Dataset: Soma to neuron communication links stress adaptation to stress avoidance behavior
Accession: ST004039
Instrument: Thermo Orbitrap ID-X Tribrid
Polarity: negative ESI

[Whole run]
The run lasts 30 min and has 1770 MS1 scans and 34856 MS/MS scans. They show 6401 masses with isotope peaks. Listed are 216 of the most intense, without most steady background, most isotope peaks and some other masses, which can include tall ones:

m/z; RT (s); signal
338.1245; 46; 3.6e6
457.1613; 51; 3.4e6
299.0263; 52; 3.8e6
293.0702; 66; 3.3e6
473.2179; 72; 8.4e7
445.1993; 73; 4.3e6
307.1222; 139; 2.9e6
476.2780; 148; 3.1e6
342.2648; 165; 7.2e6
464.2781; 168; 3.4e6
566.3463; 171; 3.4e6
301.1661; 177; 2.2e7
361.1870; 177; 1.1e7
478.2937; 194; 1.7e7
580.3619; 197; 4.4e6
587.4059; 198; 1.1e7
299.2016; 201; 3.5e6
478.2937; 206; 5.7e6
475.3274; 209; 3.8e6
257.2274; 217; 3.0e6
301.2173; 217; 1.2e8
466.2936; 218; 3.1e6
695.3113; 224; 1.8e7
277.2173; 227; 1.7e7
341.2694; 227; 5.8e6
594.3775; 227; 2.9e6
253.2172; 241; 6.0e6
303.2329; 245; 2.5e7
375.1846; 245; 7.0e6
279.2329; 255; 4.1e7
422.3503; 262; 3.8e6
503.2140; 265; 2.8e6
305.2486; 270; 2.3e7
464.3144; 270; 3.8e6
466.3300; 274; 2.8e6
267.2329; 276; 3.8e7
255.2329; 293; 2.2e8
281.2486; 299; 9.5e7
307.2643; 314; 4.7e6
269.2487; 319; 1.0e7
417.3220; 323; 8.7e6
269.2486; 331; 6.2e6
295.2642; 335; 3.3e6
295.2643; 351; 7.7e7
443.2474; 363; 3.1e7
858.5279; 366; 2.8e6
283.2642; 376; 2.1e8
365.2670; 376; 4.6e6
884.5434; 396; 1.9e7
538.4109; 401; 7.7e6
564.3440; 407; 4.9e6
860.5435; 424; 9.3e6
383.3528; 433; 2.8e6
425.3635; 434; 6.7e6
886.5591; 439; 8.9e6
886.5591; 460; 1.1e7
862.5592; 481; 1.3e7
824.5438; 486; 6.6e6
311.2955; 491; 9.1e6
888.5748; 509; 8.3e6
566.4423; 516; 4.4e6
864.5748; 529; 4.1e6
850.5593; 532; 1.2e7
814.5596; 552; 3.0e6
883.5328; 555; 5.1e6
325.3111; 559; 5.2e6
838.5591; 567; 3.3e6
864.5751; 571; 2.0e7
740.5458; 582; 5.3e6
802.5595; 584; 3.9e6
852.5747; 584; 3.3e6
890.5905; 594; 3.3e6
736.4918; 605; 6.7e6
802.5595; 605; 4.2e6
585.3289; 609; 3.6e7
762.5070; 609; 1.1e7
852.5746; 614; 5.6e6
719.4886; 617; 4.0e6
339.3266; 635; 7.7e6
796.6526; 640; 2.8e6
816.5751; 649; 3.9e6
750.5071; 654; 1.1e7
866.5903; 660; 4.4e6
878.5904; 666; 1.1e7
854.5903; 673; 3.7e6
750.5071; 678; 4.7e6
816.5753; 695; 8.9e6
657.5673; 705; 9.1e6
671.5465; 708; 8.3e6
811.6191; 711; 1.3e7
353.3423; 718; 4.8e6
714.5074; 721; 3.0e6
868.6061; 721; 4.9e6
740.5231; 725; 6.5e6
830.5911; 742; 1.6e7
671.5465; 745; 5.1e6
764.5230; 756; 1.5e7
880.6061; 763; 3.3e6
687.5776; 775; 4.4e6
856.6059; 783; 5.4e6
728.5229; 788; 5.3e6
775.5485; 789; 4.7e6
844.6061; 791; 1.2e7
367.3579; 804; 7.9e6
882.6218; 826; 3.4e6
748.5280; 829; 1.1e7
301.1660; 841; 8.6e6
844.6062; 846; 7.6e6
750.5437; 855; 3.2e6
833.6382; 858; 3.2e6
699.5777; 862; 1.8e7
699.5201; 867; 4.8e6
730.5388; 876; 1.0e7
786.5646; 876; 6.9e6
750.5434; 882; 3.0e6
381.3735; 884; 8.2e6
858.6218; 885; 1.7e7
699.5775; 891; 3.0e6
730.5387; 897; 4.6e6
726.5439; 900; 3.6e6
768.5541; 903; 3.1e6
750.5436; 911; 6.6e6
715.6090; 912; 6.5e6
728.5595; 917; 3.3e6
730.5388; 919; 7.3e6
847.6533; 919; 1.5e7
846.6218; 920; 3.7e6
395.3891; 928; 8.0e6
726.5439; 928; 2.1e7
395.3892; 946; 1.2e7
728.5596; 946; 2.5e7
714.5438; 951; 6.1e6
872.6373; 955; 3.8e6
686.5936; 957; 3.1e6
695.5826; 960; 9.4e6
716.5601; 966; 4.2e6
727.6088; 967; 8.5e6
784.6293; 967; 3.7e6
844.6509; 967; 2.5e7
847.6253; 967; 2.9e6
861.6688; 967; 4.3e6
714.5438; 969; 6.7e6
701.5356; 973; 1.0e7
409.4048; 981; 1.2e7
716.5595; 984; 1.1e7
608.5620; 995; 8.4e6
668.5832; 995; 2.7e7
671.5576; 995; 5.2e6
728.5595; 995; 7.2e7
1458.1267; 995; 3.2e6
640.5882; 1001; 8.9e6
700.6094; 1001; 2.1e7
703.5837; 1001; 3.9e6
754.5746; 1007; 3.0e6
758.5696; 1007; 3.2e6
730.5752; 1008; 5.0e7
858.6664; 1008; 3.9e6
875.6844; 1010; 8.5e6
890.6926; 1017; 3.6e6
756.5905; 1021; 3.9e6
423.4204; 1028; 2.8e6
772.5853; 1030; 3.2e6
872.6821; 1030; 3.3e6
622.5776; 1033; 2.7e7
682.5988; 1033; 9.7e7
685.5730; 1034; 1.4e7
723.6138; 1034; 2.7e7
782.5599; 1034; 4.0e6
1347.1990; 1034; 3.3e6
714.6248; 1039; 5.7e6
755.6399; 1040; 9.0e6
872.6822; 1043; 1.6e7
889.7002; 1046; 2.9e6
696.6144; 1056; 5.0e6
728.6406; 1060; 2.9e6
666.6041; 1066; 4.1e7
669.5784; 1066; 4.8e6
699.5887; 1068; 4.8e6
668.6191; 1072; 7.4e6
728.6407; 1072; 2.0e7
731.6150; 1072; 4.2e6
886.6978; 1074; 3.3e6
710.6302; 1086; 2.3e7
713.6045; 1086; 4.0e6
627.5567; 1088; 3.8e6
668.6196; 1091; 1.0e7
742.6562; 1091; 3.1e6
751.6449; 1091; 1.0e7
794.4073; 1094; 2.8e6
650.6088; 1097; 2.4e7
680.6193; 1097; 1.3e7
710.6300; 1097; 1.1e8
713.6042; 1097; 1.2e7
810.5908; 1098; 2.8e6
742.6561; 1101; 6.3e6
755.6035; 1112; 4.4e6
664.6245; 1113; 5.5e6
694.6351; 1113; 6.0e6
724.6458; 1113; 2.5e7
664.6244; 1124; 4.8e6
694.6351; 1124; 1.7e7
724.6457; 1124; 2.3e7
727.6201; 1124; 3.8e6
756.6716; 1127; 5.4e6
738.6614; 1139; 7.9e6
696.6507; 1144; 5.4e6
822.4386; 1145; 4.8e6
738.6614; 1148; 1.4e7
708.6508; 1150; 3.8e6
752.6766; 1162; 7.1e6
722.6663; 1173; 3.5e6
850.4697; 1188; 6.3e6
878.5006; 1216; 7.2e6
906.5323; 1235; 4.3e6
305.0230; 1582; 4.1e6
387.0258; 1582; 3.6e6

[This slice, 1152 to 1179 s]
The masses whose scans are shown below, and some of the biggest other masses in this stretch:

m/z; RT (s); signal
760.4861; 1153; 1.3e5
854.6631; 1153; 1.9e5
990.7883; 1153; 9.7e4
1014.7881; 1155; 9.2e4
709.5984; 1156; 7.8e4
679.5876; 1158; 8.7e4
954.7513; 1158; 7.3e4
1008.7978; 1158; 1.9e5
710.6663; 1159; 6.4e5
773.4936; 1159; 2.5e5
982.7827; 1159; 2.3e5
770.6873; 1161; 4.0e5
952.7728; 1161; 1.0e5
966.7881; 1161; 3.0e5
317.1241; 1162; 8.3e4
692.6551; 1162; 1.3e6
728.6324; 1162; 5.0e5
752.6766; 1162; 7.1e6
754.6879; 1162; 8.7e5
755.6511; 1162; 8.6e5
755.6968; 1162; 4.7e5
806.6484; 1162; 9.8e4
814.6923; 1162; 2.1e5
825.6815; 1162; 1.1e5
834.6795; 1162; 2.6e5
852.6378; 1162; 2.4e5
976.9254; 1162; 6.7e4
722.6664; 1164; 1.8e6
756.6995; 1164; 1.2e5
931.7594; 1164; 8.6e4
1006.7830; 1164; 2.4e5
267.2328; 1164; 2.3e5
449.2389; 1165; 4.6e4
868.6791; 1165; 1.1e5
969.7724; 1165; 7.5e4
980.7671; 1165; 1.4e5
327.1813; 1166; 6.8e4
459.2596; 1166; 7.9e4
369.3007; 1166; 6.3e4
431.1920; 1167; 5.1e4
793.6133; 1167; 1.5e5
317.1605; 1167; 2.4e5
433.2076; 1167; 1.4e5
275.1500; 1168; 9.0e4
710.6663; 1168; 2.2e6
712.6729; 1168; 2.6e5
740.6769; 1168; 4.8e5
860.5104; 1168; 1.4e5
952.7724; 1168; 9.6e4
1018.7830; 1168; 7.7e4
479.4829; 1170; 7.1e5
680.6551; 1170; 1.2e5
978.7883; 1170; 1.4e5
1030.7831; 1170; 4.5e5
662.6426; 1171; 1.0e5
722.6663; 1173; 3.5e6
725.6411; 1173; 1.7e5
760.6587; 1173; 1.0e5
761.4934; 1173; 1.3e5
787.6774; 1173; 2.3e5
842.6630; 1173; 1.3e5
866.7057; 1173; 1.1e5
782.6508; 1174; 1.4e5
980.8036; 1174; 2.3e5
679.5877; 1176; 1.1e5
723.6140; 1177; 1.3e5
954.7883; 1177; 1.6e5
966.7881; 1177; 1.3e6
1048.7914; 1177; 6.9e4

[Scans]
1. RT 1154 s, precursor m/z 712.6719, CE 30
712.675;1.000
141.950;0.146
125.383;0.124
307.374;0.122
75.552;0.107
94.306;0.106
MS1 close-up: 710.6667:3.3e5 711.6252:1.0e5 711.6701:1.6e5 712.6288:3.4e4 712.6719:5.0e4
Ion formula probably C44H88NO5-. What was isolated is the M+2 isotope of that ion.

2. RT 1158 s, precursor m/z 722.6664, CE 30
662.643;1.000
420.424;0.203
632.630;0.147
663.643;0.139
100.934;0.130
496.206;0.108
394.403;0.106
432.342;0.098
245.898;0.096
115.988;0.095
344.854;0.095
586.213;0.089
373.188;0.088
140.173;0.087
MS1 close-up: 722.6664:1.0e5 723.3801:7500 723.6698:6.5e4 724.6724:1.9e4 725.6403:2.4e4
Ion formula probably C45H88NO5-. This scan alone may not settle the call.

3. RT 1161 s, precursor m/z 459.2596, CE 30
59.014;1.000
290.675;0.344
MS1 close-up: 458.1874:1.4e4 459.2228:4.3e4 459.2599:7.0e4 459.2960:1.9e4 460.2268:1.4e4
Ion formula probably C23H39O9-. This scan alone may not settle the call. Confidence 0.88. The spectrum may be mixed.
Peak assignments: 59.014 C2H3O2-

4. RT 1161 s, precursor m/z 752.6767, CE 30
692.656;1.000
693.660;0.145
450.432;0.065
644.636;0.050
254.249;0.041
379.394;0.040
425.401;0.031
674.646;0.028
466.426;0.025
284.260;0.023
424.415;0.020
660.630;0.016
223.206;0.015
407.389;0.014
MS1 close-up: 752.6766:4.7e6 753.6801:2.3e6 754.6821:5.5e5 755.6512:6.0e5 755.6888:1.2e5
Ion C46H90NO6-, likely [M+CH3COO]- of C44H87NO4; structure open. Confidence 0.99. Likely class: Sphingolipids.
Peak assignments: 254.249 C16H32NO- | 450.432 C29H56NO2- | 644.636 C43H82NO2- (loss of C3H8O4) | 692.656 C44H86NO4- (loss of C2H4O2)

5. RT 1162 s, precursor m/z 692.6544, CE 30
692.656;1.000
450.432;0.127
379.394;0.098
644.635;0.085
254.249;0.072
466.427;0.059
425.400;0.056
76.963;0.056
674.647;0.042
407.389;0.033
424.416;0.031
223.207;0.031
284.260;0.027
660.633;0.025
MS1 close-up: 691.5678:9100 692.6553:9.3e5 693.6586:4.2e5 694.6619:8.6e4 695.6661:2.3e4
Appears at about the same time as scan 4, and the two masses fit one molecule, C44H87NO4, as [M+CH3COO]- there and [M-H]- here. The ion is then C44H86NO4-.
Peak assignments: 223.207 C15H27O- | 254.249 C16H32NO- | 284.260 C17H34NO2- | 379.394 C26H51O- | 407.389 C27H51O2- | 424.416 C27H54NO2- | 425.400 C27H53O3- | 450.432 C29H56NO2- | 466.427 C29H56NO3- | 644.635 C43H82NO2- (loss of CH4O2) | 674.647 C44H84NO3- (loss of H2O) | 692.656 C44H86NO4- precursor

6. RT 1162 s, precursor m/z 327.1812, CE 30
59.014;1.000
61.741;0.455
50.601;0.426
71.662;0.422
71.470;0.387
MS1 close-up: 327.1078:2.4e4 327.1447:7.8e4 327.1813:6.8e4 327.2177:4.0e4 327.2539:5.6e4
Ion formula probably C17H27O6-. This scan alone may not settle the call. The spectrum may be mixed.

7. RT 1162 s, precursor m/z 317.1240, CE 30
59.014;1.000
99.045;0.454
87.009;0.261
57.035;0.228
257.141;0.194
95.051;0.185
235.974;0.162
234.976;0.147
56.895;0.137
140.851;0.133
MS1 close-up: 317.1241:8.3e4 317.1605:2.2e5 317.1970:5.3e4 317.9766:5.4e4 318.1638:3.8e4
Ion formula C14H21O8-; adduct and structure open. This scan alone may not settle the call. Confidence 0.90. The spectrum may be mixed.
Peak assignments: 57.035 C3H5O- | 59.014 C2H3O2- | 87.009 C3H3O3- | 95.051 C6H7O- | 99.045 C5H7O2-

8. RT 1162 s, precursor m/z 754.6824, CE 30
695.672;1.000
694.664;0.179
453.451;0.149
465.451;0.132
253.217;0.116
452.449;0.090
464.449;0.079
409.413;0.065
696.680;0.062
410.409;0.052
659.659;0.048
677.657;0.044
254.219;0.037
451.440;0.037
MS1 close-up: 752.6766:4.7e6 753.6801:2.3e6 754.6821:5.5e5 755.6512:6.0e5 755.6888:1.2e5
Formula candidates: C48H88N3O3- 0.69. Top candidate: [M-H]- of C48H89N3O3. Assuming C48H88N3O3-: fragment formulas: 677.657 C43H85N2O3-, 452.449 C29H58NO2-, 253.217 C16H29O2-.

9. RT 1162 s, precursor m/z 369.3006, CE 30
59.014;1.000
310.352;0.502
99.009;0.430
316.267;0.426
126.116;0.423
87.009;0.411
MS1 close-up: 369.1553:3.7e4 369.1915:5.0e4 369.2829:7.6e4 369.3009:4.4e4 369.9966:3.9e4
Ion formula probably C22H41O4-. Confidence 0.75. The spectrum may be mixed.
Peak assignments: 59.014 C2H3O2- | 87.009 C3H3O3- | 99.009 C4H3O3-

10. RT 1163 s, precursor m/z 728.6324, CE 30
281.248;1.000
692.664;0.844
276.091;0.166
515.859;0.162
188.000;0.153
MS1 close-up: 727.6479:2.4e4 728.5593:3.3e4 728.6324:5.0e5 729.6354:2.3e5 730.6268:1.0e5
Comes out with scan 4, and together they fit one molecule, C44H87NO4, as [M+CH3COO]- there and [M+Cl]- here. The ion is then C44H87ClNO4-.

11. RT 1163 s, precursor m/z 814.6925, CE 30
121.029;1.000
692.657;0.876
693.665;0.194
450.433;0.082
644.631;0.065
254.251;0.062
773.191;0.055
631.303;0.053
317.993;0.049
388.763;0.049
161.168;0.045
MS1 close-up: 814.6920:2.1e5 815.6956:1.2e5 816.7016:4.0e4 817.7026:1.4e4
Ion formula probably C51H92NO6-. Another ion of the same compound would help confirm this. Confidence 0.67.
Peak assignments: 121.029 C7H5O2- | 450.433 C29H56NO2- | 692.657 C44H86NO4- (loss of C7H6O2)

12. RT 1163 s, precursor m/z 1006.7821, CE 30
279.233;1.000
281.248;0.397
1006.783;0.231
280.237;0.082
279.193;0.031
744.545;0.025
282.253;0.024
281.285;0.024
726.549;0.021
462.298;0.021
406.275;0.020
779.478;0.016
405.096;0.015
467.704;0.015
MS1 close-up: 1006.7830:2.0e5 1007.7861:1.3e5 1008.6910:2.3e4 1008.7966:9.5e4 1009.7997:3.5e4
Ion C59H109NO9P-, likely [M-H]- of C59H110NO9P; structure open. Confidence 0.97. Likely class: Glycerophospholipids.
Possible structures for C59H110NO9P [M-H]- (probability): CCCCCC=CCC=CCCCCCCCC(=O)OCC(COP(=O)(O)OCCNC(=O)CCCCCCCCCCCCCCCCC)OC(=O)CCCCCCCC=CCCCCCCCC 0.29 | not listed 0.71
Peak assignments: 279.233 C18H31O2- | 281.248 C18H33O2- | 1006.783 C59H109NO9P- precursor

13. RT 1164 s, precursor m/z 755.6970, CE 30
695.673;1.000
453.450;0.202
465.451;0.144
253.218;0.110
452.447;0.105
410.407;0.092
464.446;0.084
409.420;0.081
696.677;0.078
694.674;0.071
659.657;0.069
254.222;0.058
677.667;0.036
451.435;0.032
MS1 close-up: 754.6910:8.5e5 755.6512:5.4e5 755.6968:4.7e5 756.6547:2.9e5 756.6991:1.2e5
Ion formula probably C46H92NO6-. What was isolated is the M+1 isotope of that ion. The spectrum may be mixed.

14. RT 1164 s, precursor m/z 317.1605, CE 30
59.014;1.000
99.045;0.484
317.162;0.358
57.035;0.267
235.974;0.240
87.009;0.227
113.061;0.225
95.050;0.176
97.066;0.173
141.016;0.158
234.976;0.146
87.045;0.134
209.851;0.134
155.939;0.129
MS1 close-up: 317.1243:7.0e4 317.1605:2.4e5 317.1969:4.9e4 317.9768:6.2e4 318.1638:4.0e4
Ion formula probably C15H25O7-. Confidence 0.84.
Peak assignments: 57.035 C3H5O- | 59.014 C2H3O2- | 87.009 C3H3O3- | 87.045 C4H7O2- | 95.050 C6H7O- | 97.066 C6H9O- | 99.045 C5H7O2- | 113.061 C6H9O2- | 317.162 C15H25O7- precursor

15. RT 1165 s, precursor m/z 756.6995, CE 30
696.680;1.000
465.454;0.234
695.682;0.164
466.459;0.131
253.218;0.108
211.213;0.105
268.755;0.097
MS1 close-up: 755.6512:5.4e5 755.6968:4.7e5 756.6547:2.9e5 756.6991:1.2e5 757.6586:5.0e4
Losses from the precursor: C2H4O2 to 696.680. Formula candidates: C46H95NO4P- 0.32. The spectrum may be mixed.

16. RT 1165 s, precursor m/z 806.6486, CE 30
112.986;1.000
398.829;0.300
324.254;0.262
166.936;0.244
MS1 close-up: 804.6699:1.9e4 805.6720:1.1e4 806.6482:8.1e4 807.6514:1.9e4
Appears at about the same time as scan 4, and together they fit one molecule, C44H87NO4, as [M+CH3COO]- there and [M+CF3COO]- here. Going by this scan only: Ion formula probably C46H89NNaO8-. Another ion of the same compound would help confirm this. Confidence 0.53.
Peak assignments: 112.986 C2H2NaO4- | 324.254 C19H34NO3-

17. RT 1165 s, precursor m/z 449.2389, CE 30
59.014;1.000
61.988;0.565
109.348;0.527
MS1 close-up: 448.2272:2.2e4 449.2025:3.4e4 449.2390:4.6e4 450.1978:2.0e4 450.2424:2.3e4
Ion formula C21H37O10-; adduct and structure open. Another ion of the same compound would help confirm this. Some main peaks are unassigned, so the spectrum may be mixed. The spectrum may be mixed.

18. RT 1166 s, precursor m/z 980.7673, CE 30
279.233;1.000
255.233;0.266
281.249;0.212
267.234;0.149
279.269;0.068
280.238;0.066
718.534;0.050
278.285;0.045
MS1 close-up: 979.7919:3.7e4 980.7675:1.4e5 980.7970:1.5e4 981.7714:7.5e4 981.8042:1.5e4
Ion C57H107NO9P-, likely [M-H]- of C57H108NO9P; structure open. Confidence 0.76.
Possible structures for C57H108NO9P [M-H]- (probability): CCCCCC=CCC=CCCCCCCCC(=O)OC(COC(=O)CCCCCCCCCCCCCCCCC)COP(=O)(O)OCCNC(=O)CCCCCCCCCCCCCCC 0.05 | CCCCCC=CCC=CCCCCCCCC(=O)OCC(COP(=O)(O)OCCNC(=O)CCCCCCCCCCCCCCCCC)OC(=O)CCCCCCCCCCCCCCC 0.04 | CCCCCC=CCC=CCCCCCCCC(=O)OC(COC(=O)CCCCCCCCCCCCCCC)COP(=O)(O)OCCNC(=O)CCCCCCCCCCCCCCCCC 0.03 | not listed 0.88
Peak assignments: 255.233 C16H31O2- | 278.285 C19H36N- | 279.233 C18H31O2- | 279.269 C19H35O- | 281.249 C18H33O2-

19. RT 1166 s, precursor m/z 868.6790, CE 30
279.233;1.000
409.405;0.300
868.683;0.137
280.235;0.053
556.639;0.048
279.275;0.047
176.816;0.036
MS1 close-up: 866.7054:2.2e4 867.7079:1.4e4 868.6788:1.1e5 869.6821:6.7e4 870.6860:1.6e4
Ion C50H95NO8P-, likely [M-H]- of C50H96NO8P; structure open. Confidence 0.98. Likely class: Glycerophospholipids.
Peak assignments: 279.233 C18H31O2- | 409.405 C27H53O2- | 868.683 C50H95NO8P- precursor

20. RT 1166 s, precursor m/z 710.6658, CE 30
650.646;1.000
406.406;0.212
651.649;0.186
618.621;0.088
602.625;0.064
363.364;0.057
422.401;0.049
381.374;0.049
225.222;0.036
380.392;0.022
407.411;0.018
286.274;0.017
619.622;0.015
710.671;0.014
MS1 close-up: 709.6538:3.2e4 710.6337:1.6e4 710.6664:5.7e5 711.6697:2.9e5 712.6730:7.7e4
[M+CH3COO]- of Cer 42:0;O2, C42H85NO3. Confidence 0.98.
Peak assignments: 363.364 C25H47O- | 381.374 C25H49O2- | 406.406 C27H52NO- | 422.401 C27H52NO2- | 602.625 C41H80NO- (loss of C3H8O4) | 618.621 C41H80NO2- (loss of C3H8O3) | 650.646 C42H84NO3- (loss of C2H4O2) | 710.671 C44H88NO5- precursor

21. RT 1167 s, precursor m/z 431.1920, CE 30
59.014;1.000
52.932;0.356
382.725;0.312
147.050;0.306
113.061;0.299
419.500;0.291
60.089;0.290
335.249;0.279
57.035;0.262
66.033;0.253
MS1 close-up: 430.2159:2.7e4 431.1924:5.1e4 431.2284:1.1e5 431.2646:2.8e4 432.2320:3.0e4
Ion formula C20H31O10-; adduct and structure open. This scan alone may not settle the call. The spectrum may be mixed.

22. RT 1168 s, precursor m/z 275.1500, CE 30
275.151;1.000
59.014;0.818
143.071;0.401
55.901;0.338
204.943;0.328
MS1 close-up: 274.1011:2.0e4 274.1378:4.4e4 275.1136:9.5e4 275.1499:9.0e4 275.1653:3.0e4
Ion formula probably C13H23O6-. Confidence 0.87. The spectrum may be mixed.
Peak assignments: 59.014 C2H3O2- | 143.071 C7H11O3- (loss of C6H12O3) | 275.151 C13H23O6- precursor

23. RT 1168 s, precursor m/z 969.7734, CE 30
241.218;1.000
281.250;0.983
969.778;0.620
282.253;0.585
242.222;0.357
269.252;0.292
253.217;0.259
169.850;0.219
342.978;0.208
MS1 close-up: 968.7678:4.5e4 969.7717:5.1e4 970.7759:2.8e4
Ion formula probably C56H107NO9P-. What was isolated is the M+1 isotope of that ion.

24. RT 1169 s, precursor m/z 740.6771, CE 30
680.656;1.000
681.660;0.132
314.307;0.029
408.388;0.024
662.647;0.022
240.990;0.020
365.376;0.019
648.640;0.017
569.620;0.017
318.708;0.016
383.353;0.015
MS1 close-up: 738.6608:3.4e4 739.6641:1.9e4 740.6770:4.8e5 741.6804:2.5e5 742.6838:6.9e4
Ion C45H90NO6-, likely [M+CH3COO]- of C43H87NO4; structure open. Confidence 0.98. Likely class: Sphingolipids.
Peak assignments: 680.656 C43H86NO4- (loss of C2H4O2)

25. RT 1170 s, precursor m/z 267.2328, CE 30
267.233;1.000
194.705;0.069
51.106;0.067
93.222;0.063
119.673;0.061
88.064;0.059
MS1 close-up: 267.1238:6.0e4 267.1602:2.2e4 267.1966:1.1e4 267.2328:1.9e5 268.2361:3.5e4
Ion formula C17H31O2-; adduct and structure open. Possibly formed in the source.

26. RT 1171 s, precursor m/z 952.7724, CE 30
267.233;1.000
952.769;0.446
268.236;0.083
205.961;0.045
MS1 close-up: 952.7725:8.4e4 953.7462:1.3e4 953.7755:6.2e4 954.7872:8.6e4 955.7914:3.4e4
Ion formula probably C56H107NO8P-. Confidence 0.64.
Peak assignments: 267.233 C17H31O2- | 952.769 C56H107NO8P- precursor

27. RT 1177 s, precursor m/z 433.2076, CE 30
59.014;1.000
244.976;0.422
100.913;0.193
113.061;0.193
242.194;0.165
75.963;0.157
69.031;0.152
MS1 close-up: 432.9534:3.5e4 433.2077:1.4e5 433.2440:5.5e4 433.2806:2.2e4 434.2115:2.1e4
Ion formula probably C20H33O10-. Confidence 0.50. The spectrum may be mixed.
Peak assignments: 59.014 C2H3O2- | 113.061 C6H9O2-

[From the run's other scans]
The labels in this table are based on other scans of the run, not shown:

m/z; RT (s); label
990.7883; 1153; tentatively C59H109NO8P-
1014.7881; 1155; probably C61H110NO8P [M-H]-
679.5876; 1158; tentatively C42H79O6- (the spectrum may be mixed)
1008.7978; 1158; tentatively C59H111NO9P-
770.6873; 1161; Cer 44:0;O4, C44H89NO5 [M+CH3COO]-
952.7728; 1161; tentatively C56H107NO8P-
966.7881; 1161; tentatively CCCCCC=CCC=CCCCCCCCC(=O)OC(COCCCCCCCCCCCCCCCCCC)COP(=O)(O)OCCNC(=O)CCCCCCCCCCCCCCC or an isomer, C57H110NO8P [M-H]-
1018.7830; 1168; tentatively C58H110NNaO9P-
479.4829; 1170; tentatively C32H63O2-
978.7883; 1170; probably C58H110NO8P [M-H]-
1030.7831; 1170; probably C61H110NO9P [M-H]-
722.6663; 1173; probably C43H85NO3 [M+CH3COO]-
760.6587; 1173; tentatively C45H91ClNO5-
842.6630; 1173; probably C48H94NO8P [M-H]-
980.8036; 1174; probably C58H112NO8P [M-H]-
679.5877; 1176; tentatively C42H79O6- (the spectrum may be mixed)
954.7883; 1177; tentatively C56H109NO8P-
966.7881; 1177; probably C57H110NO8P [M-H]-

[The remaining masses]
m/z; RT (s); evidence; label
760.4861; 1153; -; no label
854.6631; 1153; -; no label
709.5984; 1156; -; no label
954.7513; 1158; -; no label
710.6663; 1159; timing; probably [M-H]- of the molecule that gives 770.6873 (Cer 44:0;O4)
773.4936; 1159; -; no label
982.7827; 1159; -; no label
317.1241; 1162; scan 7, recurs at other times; probably C14H21O8- (the spectrum may be mixed) (perhaps background, or a peak's tail)
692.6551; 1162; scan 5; C44H86NO4-, which with 728.6324 and 755.6511 fits [M-H]- of C44H87NO4
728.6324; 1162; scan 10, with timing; probably [M+Cl]- of the molecule that gives 692.6551 (C44H87NO4)
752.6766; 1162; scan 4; probably C44H87NO4 [M+CH3COO]-
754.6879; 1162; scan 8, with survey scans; probably an isotope peak of 752.6766
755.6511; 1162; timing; probably [M+NO3]- of the molecule that gives 692.6551 (C44H87NO4)
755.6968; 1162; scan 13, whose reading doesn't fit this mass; no label
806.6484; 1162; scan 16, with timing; tentatively C46H89NNaO8-, though it may just be [M+CF3COO]- of the molecule that gives 692.6551 (C44H87NO4)
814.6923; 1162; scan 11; tentatively C51H92NO6-
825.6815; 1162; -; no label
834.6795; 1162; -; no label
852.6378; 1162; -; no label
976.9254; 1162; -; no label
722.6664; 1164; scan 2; tentatively C45H88NO5-
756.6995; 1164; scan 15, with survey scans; probably an isotope peak of 755.6968
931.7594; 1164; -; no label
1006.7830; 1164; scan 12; probably C59H110NO9P [M-H]-
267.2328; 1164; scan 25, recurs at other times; probably C17H31O2- (perhaps background, or a peak's tail)
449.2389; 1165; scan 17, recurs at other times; probably C21H37O10- (the spectrum may be mixed) (perhaps background, or a peak's tail)
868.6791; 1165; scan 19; probably C50H96NO8P [M-H]-
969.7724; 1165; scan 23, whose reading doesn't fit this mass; no label
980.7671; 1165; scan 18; probably C57H108NO9P [M-H]-
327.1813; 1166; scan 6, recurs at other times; tentatively C17H27O6- (the spectrum may be mixed) (perhaps background, or a peak's tail)
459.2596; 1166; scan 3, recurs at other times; tentatively C23H39O9- (the spectrum may be mixed) (perhaps background, or a peak's tail)
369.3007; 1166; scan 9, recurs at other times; tentatively C22H41O4- (the spectrum may be mixed) (perhaps background, or a peak's tail)
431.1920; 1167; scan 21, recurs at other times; probably C20H31O10- (the spectrum may be mixed) (perhaps background, or a peak's tail)
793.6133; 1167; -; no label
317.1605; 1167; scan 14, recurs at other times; tentatively C15H25O7- (perhaps background, or a peak's tail)
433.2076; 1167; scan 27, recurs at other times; tentatively C20H33O10- (the spectrum may be mixed) (perhaps background, or a peak's tail)
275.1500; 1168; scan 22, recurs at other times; tentatively C13H23O6- (the spectrum may be mixed) (perhaps background, or a peak's tail)
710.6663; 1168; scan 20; Cer 42:0;O2, C42H85NO3 [M+CH3COO]-
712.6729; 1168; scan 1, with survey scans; probably an isotope peak of 710.6663
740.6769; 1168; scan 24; probably C43H87NO4 [M+CH3COO]-
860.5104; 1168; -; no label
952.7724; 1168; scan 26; tentatively C56H107NO8P-
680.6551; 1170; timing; probably [M-H]- of the molecule that gives 740.6769 (C43H87NO4)
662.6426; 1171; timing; probably [M-H]- of the molecule that gives 722.6663 (C43H85NO3)
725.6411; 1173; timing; probably [M+NO3]- of the molecule that gives 722.6663 (C43H85NO3)
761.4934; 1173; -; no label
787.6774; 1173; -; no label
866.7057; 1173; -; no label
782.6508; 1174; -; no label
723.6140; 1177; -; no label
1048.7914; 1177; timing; probably [M-H+CH3COONa]- of the molecule that gives 966.7881 (C57H110NO8P)

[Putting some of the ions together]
- At 1161 s, 2 masses probably come from one molecule, Cer 44:0;O4 (C44H89NO5): 770.6873 [M+CH3COO]- and 710.6663 [M-H]-.
- At 1162 s, 3 masses probably come from one molecule, C44H87NO4: 692.6551 [M-H]-, 728.6324 [M+Cl]- and 755.6511 [M+NO3]-.
- At 1168 s, 2 masses probably come from one molecule, C43H87NO4: 740.6769 [M+CH3COO]- and 680.6551 [M-H]-.
- At 1173 s, 3 masses probably come from one molecule, C43H85NO3: 722.6663 [M+CH3COO]-, 662.6426 [M-H]- and 725.6411 [M+NO3]-.
- At 1177 s, 2 masses probably come from one molecule, C57H110NO8P: 966.7881 [M-H]- and 1048.7914 [M-H+CH3COONa]-.